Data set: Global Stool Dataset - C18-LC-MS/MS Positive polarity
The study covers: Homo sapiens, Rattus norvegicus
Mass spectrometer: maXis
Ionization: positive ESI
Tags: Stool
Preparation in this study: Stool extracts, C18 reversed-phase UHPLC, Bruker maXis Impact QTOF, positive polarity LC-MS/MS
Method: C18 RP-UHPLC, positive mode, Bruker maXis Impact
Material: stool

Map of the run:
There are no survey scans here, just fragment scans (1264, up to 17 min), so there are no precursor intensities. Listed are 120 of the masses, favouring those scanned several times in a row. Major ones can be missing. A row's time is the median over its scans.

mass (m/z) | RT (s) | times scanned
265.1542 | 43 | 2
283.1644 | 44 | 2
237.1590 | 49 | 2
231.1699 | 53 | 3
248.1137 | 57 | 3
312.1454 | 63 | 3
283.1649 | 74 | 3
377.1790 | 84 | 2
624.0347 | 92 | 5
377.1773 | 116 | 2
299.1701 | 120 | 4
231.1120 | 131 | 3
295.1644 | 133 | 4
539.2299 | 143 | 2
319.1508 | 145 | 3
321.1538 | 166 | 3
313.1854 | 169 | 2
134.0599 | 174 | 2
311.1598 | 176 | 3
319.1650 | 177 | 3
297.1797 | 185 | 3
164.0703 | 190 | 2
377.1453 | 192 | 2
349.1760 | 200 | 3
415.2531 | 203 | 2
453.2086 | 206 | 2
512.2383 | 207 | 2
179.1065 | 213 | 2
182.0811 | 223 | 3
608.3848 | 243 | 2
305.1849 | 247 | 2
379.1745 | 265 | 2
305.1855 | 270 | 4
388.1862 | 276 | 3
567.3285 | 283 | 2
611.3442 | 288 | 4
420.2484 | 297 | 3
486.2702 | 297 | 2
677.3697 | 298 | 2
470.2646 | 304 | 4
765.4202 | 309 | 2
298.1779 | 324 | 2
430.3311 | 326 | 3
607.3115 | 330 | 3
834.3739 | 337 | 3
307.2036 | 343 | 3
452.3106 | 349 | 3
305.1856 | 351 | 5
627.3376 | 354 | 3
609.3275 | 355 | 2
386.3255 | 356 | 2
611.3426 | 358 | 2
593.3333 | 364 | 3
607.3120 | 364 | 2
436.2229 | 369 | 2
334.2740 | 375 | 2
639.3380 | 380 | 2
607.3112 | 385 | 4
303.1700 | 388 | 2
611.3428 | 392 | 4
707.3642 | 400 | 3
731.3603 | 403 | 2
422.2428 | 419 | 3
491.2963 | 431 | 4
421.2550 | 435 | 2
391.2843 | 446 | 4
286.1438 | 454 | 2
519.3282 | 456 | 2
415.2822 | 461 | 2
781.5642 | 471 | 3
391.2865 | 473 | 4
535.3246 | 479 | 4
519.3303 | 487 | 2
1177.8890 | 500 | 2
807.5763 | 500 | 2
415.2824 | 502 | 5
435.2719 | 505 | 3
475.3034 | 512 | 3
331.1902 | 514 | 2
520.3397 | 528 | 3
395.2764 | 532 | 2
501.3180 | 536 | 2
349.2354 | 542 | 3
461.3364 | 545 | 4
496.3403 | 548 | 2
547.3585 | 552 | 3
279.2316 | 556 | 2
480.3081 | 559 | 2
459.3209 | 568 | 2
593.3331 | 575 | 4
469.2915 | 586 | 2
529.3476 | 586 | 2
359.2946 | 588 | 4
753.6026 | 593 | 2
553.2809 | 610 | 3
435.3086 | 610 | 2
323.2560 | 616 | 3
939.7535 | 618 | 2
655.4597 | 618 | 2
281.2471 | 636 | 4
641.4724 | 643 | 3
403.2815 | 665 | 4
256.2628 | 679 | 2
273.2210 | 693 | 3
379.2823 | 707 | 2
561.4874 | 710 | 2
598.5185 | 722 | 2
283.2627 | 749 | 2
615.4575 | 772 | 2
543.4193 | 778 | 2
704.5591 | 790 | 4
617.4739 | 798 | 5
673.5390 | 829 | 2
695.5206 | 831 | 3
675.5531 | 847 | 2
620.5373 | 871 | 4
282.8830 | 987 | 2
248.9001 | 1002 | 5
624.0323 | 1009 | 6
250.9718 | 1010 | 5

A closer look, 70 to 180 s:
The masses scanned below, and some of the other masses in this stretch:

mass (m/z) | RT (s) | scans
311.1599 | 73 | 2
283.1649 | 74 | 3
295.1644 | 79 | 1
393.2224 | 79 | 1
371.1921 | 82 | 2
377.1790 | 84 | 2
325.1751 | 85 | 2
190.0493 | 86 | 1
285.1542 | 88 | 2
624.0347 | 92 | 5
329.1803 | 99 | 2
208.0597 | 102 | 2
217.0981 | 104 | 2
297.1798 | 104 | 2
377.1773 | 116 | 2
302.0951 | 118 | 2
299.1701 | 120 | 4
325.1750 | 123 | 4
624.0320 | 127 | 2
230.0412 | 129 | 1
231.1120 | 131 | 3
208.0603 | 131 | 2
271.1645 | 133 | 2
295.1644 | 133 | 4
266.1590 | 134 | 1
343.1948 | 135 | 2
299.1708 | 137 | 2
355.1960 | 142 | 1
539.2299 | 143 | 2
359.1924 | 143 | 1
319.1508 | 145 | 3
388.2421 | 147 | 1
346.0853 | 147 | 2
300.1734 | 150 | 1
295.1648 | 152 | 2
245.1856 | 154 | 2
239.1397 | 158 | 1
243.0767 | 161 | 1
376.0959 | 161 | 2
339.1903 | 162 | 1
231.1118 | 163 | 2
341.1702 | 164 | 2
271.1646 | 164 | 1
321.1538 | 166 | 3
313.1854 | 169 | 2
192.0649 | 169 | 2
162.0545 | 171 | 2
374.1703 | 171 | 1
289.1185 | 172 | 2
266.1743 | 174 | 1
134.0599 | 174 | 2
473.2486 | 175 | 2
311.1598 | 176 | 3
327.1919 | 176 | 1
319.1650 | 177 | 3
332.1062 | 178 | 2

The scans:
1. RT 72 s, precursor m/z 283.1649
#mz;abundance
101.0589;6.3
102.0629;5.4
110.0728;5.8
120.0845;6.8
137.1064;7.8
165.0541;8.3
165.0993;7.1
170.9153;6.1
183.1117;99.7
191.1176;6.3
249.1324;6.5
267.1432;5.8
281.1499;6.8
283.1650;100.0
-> Formula candidates: C14H23N2O4+, score 0.26.

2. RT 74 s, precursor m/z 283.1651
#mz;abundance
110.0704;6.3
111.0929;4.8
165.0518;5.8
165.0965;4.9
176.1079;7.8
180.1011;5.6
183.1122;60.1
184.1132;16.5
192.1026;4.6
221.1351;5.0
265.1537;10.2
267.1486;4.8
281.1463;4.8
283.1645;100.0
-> Best ion formula, uncertain: C14H23N2O4+. Another ion of the same compound would help confirm this.
Annotated peaks: 111.0929 C6H11N2+ | 176.1079 C11H14NO+ | 183.1122 C9H15N2O2+ | 192.1026 C11H14NO2+ | 265.1537 C14H21N2O3+ | 283.1645 C14H23N2O4+ (precursor)

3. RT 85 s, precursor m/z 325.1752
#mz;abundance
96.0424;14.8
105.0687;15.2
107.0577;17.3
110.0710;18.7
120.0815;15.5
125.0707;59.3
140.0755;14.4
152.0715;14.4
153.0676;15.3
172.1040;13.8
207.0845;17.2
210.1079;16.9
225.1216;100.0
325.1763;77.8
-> Best ion formula, uncertain: C16H25N2O5+. This spectrum alone may not be enough to confirm it.
Annotated peaks: 105.0687 C8H9+ | 120.0815 C8H10N+ | 125.0707 C6H9N2O+ | 152.0715 C8H10NO2+ | 225.1216 C11H17N2O3+ | 325.1763 C16H25N2O5+ (precursor)

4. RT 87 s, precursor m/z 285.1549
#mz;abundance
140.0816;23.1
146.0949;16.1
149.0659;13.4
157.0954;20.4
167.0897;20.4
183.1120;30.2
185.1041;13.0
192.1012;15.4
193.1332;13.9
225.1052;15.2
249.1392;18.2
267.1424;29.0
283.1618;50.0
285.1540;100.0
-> Mass differences fit H2O to 267.1424.

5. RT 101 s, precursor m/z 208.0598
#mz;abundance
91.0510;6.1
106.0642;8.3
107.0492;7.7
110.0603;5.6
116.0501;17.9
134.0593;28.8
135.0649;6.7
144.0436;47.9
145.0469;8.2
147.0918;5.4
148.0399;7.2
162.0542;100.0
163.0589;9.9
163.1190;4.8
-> The ion is C10H10NO4+. Class: Indoles and derivatives.
Annotated peaks: 106.0642 C7H8N+ | 107.0492 C7H7O+ | 110.0603 C6H8NO+ | 116.0501 C8H6N+ | 134.0593 C8H8NO+ | 144.0436 C9H6NO+ | 148.0399 C8H6NO2+ | 162.0542 C9H8NO2+

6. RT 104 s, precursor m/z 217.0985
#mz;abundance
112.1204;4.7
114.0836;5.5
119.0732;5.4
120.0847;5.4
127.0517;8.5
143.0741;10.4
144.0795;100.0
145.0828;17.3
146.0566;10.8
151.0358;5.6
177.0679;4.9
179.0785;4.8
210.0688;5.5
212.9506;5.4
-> C12H13N2O2+; most likely C12H12N2O2 as [M+H]+. No structure assigned.
Annotated peaks: 144.0795 C10H10N+

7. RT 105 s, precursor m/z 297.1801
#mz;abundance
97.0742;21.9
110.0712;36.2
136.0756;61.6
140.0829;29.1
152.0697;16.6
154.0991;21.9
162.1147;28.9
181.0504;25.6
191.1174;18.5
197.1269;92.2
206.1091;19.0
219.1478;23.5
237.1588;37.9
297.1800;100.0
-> Best ion formula, uncertain: C15H25N2O4+. This scan alone may not settle the call.
Annotated peaks: 136.0756 C8H10NO+ | 152.0697 C8H10NO2+ | 181.0504 C9H9O4+ | 191.1174 C11H15N2O+ | 197.1269 C10H17N2O2+ | 219.1478 C13H19N2O+ | 237.1588 C13H21N2O2+ | 297.1800 C15H25N2O4+ (precursor)

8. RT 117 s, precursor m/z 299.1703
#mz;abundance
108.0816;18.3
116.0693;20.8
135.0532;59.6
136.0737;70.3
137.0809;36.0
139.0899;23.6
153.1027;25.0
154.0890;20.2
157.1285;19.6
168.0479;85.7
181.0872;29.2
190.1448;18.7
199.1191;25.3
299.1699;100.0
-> Small ions: 116.0693 C5H10NO2+, 108.0816 C7H10N+.

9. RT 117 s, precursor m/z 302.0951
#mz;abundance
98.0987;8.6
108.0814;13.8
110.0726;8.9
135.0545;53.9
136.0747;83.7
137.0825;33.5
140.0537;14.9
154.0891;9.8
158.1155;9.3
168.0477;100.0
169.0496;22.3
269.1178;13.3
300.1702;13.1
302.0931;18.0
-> Best ion formula, uncertain: C15H16N3O2S+. Class: Benzimidazoles.
Chance of each structure for C15H15N3O2S [M+H]+: Cc1c[nH]c(CSc2nc3ccc(O)cc3[nH]2)c(C)c1=O: 0.39 | COc1ccnc(CSc2nc3c(O)cccc3[nH]2)c1C (in silico): 0.03 | none of these: 0.58
Annotated peaks: 108.0814 C7H10N+ | 135.0545 C7H7N2O+ | 136.0747 C8H10NO+ | 140.0537 C7H10NS+ | 168.0477 C8H10NOS+ | 302.0931 C15H16N3O2S+ (precursor)

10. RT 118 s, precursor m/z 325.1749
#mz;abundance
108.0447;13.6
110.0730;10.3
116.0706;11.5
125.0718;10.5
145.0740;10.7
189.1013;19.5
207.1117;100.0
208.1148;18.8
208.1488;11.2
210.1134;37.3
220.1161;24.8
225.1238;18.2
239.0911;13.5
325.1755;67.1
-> Best ion formula, uncertain: C16H25N2O5+. This scan alone may not settle the call.
Annotated peaks: 108.0447 C6H6NO+ | 116.0706 C5H10NO2+ | 125.0718 C6H9N2O+ | 189.1013 C11H13N2O+ | 207.1117 C11H15N2O2+ | 210.1134 C11H16NO3+ | 220.1161 C9H18NO5+ | 225.1238 C11H17N2O3+ | 239.0911 C12H15O5+ | 325.1755 C16H25N2O5+ (precursor)

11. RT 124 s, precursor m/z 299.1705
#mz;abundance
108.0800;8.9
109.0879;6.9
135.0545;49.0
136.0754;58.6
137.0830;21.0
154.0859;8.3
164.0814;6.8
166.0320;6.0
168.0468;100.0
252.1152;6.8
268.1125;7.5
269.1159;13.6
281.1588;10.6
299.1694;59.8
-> Mass differences fit H2O to 281.1588.

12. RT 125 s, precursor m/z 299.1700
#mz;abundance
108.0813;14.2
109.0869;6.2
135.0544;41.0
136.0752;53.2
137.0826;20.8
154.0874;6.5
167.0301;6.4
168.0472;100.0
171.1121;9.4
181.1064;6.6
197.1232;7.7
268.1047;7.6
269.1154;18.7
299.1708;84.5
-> Small ions: 154.0874 C8H12NO2+, 108.0813 C7H10N+.

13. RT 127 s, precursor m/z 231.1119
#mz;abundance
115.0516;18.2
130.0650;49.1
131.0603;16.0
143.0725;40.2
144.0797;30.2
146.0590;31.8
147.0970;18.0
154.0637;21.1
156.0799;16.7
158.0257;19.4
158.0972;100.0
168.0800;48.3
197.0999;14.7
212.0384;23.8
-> The ion is C13H15N2O2+.
Annotated peaks: 130.0650 C9H8N+ | 131.0603 C8H7N2+ | 144.0797 C10H10N+ | 146.0590 C9H8NO+ | 154.0637 C11H8N+ | 156.0799 C11H10N+ | 158.0972 C11H12N+ | 168.0800 C12H10N+

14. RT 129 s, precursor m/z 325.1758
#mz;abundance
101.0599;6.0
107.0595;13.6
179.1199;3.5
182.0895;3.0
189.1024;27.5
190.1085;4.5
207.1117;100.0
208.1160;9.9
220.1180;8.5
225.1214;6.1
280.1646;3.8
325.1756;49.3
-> Best ion formula, uncertain: C16H25N2O5+.
Annotated peaks: 101.0599 C5H9O2+ | 107.0595 C6H7N2+ | 189.1024 C11H13N2O+ | 207.1117 C11H15N2O2+ | 220.1180 C9H18NO5+ | 225.1214 C11H17N2O3+ | 325.1756 C16H25N2O5+ (precursor)

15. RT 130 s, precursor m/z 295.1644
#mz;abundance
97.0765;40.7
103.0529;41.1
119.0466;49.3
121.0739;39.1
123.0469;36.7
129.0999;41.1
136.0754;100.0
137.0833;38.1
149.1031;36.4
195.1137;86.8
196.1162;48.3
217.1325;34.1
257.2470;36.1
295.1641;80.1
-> C15H23N2O4+; most likely C15H22N2O4 as [M+H]+. No structure assigned. Class: Carboxylic acids and derivatives. This scan alone may not settle the call.
Chance of each structure for C15H22N2O4 [M+H]+: 2-(6-aminohexanoylamino)-3-(4-hydroxyphenyl)propanoic acid, NCCCCCC(=O)NC(Cc1ccc(O)cc1)C(=O)O: 0.06 | Ile-Tyr, CCC(C)C(N)C(=O)NC(Cc1ccc(O)cc1)C(=O)O: 0.04 | H-Leu-Tyr-OH, CC(C)CC(N)C(=O)NC(Cc1ccc(O)cc1)C(=O)O: 0.04 | H-Tyr-Ile-OH, CCC(C)C(NC(=O)C(N)Cc1ccc(O)cc1)C(=O)O: 0.04 | H-Tyr-Leu-OH, CC(C)CC(NC(=O)C(N)Cc1ccc(O)cc1)C(=O)O: 0.03 | none of these: 0.79
Annotated peaks: 97.0765 C5H9N2+ | 103.0529 C8H7+ | 136.0754 C8H10NO+ | 195.1137 C10H15N2O2+ | 217.1325 C13H17N2O+ | 295.1641 C15H23N2O4+ (precursor)

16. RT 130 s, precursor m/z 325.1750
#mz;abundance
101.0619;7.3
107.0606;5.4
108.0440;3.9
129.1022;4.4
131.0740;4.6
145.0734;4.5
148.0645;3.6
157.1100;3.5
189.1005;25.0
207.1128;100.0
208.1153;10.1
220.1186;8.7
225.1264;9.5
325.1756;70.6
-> Best ion formula, uncertain: C16H25N2O5+. This scan alone may not settle the call.
Annotated peaks: 107.0606 C6H7N2+ | 129.1022 C6H13N2O+ | 189.1005 C11H13N2O+ | 207.1128 C11H15N2O2+ | 220.1186 C9H18NO5+ | 325.1756 C16H25N2O5+ (precursor)

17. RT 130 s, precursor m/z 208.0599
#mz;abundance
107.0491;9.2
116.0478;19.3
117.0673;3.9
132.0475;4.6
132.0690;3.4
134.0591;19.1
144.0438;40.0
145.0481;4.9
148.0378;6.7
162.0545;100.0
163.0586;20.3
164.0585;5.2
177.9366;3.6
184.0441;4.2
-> C10H10NO4+; most likely C10H9NO4 as [M+H]+. No structure assigned. Class: Indoles and derivatives.
Chance of each structure for C10H9NO4 [M+H]+: 2-(7-hydroxy-2-oxo-1,3-dihydroindol-3-yl)acetic acid, O=C(O)CC1C(=O)Nc2c(O)cccc21: 0.14 | 2-(6-hydroxy-2-oxo-1,3-dihydroindol-3-yl)acetic acid, O=C(O)CC1C(=O)Nc2cc(O)ccc21: 0.05 | 2-(5-hydroxy-2-oxo-1,3-dihydroindol-3-yl)acetic acid, O=C(O)CC1C(=O)Nc2ccc(O)cc21 (in silico): 0.03 | none of these: 0.78
Annotated peaks: 107.0491 C7H7O+ | 116.0478 C8H6N+ | 134.0591 C8H8NO+ | 144.0438 C9H6NO+ | 148.0378 C8H6NO2+ | 162.0545 C9H8NO2+

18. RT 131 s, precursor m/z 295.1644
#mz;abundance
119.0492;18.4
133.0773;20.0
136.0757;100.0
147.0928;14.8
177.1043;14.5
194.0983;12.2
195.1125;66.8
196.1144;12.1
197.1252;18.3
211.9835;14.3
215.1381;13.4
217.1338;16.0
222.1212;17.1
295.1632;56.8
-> Best ion formula, uncertain: C15H23N2O4+.
Annotated peaks: 119.0492 C8H7O+ | 136.0757 C8H10NO+ | 147.0928 C9H11N2+ | 195.1125 C10H15N2O2+ | 215.1381 C10H19N2O3+ | 217.1338 C13H17N2O+ | 295.1632 C15H23N2O4+ (precursor)

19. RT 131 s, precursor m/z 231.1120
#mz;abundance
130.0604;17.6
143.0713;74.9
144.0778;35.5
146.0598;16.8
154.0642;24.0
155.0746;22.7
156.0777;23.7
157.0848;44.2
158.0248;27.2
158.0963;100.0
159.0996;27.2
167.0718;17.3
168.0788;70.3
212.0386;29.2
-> The ion is C13H15N2O2+. Some main peaks are unassigned, so the spectrum may be mixed.

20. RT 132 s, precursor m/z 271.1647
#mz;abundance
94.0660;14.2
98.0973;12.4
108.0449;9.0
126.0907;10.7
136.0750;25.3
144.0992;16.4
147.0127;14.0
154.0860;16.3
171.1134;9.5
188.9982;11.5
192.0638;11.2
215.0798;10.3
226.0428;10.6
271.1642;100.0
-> Best ion formula, uncertain: C13H23N2O4+. This scan alone may not settle the call.

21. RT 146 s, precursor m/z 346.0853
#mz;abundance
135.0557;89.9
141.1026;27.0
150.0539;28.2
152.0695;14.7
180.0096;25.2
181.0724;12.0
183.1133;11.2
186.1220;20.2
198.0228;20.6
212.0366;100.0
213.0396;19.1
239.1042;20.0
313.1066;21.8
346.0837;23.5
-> C16H16N3O4S+; most likely C16H15N3O4S as [M+H]+. No structure assigned.
Chance of each structure for C16H15N3O4S [M+H]+: COc1c(C(=O)O)cnc(CSc2nc3ccc(O)cc3[nH]2)c1C (in silico): 0.19 | none of these: 0.81
Annotated peaks: 135.0557 C7H7N2O+ | 150.0539 C8H8NO2+ | 152.0695 C8H10NO2+ | 180.0096 C8H6NO2S+ | 198.0228 C8H8NO3S+ | 212.0366 C9H10NO3S+ | 346.0837 C16H16N3O4S+ (precursor)

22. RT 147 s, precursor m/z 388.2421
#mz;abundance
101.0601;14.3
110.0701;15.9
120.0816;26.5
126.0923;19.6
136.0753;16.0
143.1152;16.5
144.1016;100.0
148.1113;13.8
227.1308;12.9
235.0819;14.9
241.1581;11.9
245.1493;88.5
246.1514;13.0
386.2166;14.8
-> Small ions: 126.0923 C7H12NO+, 120.0816 C8H10N+. Often a marker: 120.0816 (phenylalanine immonium); isomers are possible.

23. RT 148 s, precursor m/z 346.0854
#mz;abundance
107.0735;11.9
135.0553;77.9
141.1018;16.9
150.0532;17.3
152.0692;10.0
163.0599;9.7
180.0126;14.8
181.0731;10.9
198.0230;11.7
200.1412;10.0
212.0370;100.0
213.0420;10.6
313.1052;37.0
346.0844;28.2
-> C16H16N3O4S+; most likely C16H15N3O4S as [M+H]+. No structure assigned. Class: Benzimidazoles.
Chance of each structure for C16H15N3O4S [M+H]+: COc1c(C(=O)O)cnc(CSc2nc3ccc(O)cc3[nH]2)c1C (in silico): 0.19 | none of these: 0.81
Annotated peaks: 135.0553 C7H7N2O+ | 150.0532 C8H8NO2+ | 152.0692 C8H10NO2+ | 180.0126 C8H6NO2S+ | 198.0230 C8H8NO3S+ | 212.0370 C9H10NO3S+ | 346.0844 C16H16N3O4S+ (precursor)

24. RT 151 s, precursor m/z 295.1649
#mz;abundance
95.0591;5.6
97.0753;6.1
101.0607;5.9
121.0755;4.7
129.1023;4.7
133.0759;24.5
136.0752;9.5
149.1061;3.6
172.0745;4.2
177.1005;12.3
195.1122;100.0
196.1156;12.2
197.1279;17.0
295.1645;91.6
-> The ion is C15H23N2O4+.
Annotated peaks: 95.0591 C5H7N2+ | 97.0753 C5H9N2+ | 101.0607 C5H9O2+ | 121.0755 C7H9N2+ | 129.1023 C6H13N2O+ | 133.0759 C8H9N2+ | 136.0752 C8H10NO+ | 177.1005 C10H13N2O+ | 195.1122 C10H15N2O2+ | 197.1279 C10H17N2O2+ | 295.1645 C15H23N2O4+ (precursor)

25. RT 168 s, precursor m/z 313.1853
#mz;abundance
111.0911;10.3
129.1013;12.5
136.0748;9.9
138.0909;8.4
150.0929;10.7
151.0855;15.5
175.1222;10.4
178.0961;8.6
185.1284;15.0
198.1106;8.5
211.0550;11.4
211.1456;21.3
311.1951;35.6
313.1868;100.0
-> Unknown.

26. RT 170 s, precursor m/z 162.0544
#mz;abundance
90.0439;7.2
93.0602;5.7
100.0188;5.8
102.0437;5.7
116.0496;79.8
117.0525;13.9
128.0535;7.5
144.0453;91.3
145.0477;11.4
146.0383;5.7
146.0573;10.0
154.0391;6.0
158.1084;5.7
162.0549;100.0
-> C9H8NO2+; most likely C9H7NO2 as [M+H]+. No structure assigned.
Chance of each structure for C9H7NO2 [M+H]+: 2,8-Quinolinediol, O=c1ccc2cccc(O)c2[nH]1: 0.07 | 3-hydroxy-1H-quinolin-2-one, O=c1[nH]c2ccccc2cc1O: 0.05 | Quinoline-4,8-diol, Oc1ccnc2c(O)cccc12: 0.04 | none of these: 0.84
Annotated peaks: 116.0496 C8H6N+ | 144.0453 C9H6NO+ | 162.0549 C9H8NO2+ (precursor)

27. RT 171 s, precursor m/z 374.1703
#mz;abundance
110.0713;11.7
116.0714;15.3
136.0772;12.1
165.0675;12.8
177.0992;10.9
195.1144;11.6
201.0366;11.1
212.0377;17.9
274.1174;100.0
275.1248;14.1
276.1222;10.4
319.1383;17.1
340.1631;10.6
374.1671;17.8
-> Small ions: 116.0714 C5H10NO2+.

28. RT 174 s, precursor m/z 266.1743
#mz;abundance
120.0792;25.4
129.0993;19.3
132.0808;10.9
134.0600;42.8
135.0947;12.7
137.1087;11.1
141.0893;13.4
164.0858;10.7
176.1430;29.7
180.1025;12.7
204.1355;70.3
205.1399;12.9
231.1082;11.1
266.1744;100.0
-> Best ion formula, uncertain: C15H24NO3+.

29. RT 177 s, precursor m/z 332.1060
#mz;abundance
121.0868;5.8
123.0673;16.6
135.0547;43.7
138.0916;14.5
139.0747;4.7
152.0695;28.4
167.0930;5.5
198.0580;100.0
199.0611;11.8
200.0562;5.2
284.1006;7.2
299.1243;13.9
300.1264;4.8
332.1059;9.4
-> C16H18N3O3S+; most likely C16H17N3O3S as [M+H]+. No structure assigned.
Chance of each structure for C16H17N3O3S [M+H]+: COc1c(CO)cnc(CSc2nc3ccc(O)cc3[nH]2)c1C (in silico): 0.15 | COc1c(C)cnc(CSc2nc3ccc(O)cc3[nH]2)c1OC: 0.08 | none of these: 0.77
Annotated peaks: 135.0547 C7H7N2O+ | 138.0916 C8H12NO+ | 139.0747 C8H11O2+ | 152.0695 C8H10NO2+ | 198.0580 C9H12NO2S+ | 284.1006 C15H14N3O3+ | 332.1059 C16H18N3O3S+ (precursor)

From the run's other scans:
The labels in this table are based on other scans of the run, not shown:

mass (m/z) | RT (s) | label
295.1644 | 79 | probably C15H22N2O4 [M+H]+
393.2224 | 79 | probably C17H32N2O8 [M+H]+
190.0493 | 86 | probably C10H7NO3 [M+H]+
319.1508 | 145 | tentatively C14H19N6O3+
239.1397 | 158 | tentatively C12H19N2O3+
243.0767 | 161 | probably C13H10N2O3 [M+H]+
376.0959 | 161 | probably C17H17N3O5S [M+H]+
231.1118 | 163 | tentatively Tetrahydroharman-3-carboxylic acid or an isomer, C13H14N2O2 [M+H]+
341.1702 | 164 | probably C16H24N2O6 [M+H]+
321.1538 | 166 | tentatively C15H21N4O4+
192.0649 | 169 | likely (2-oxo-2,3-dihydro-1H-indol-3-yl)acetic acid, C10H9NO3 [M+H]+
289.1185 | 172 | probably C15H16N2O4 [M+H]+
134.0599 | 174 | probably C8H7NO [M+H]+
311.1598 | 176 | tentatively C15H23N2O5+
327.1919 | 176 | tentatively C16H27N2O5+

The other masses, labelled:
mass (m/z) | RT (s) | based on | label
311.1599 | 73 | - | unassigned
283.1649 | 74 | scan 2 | tentatively C14H23N2O4+
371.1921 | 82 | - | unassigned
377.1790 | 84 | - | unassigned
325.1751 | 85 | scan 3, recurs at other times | tentatively C16H25N2O5+ (perhaps background, or a peak's tail)
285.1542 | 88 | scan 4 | unassigned
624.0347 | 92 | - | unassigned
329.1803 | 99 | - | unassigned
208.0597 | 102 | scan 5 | C10H10NO4+
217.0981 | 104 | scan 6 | probably C12H12N2O2 [M+H]+
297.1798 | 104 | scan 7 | tentatively C15H25N2O4+
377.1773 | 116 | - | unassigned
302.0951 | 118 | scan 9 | tentatively C15H16N3O2S+
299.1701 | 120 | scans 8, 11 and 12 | unassigned
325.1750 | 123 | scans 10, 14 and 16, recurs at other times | tentatively C16H25N2O5+ (perhaps background, or a peak's tail)
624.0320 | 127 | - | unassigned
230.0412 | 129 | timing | probably [M+Na]+ of the molecule that gives 208.0603 (C10H9NO4)
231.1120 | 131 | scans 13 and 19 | C13H15N2O2+
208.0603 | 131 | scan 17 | probably C10H9NO4 [M+H]+
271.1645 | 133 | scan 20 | tentatively C13H23N2O4+
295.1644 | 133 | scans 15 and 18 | probably C15H22N2O4 [M+H]+
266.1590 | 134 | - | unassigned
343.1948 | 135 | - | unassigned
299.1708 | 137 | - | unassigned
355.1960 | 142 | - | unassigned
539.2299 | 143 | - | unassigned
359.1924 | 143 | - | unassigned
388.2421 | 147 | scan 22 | unassigned
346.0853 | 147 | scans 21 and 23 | probably C16H15N3O4S [M+H]+
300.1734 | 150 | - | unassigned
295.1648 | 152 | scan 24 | C15H23N2O4+
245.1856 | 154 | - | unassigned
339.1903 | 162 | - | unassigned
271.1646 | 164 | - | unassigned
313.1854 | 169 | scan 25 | unassigned
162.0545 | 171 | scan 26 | probably C9H7NO2 [M+H]+
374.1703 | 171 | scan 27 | unassigned
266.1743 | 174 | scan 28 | tentatively C15H24NO3+
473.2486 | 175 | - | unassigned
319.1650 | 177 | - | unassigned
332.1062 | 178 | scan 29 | probably C16H17N3O3S [M+H]+

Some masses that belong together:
- At 131 s, 2 masses probably come from one molecule, C10H9NO4: 208.0603 [M+H]+ and 230.0412 [M+Na]+.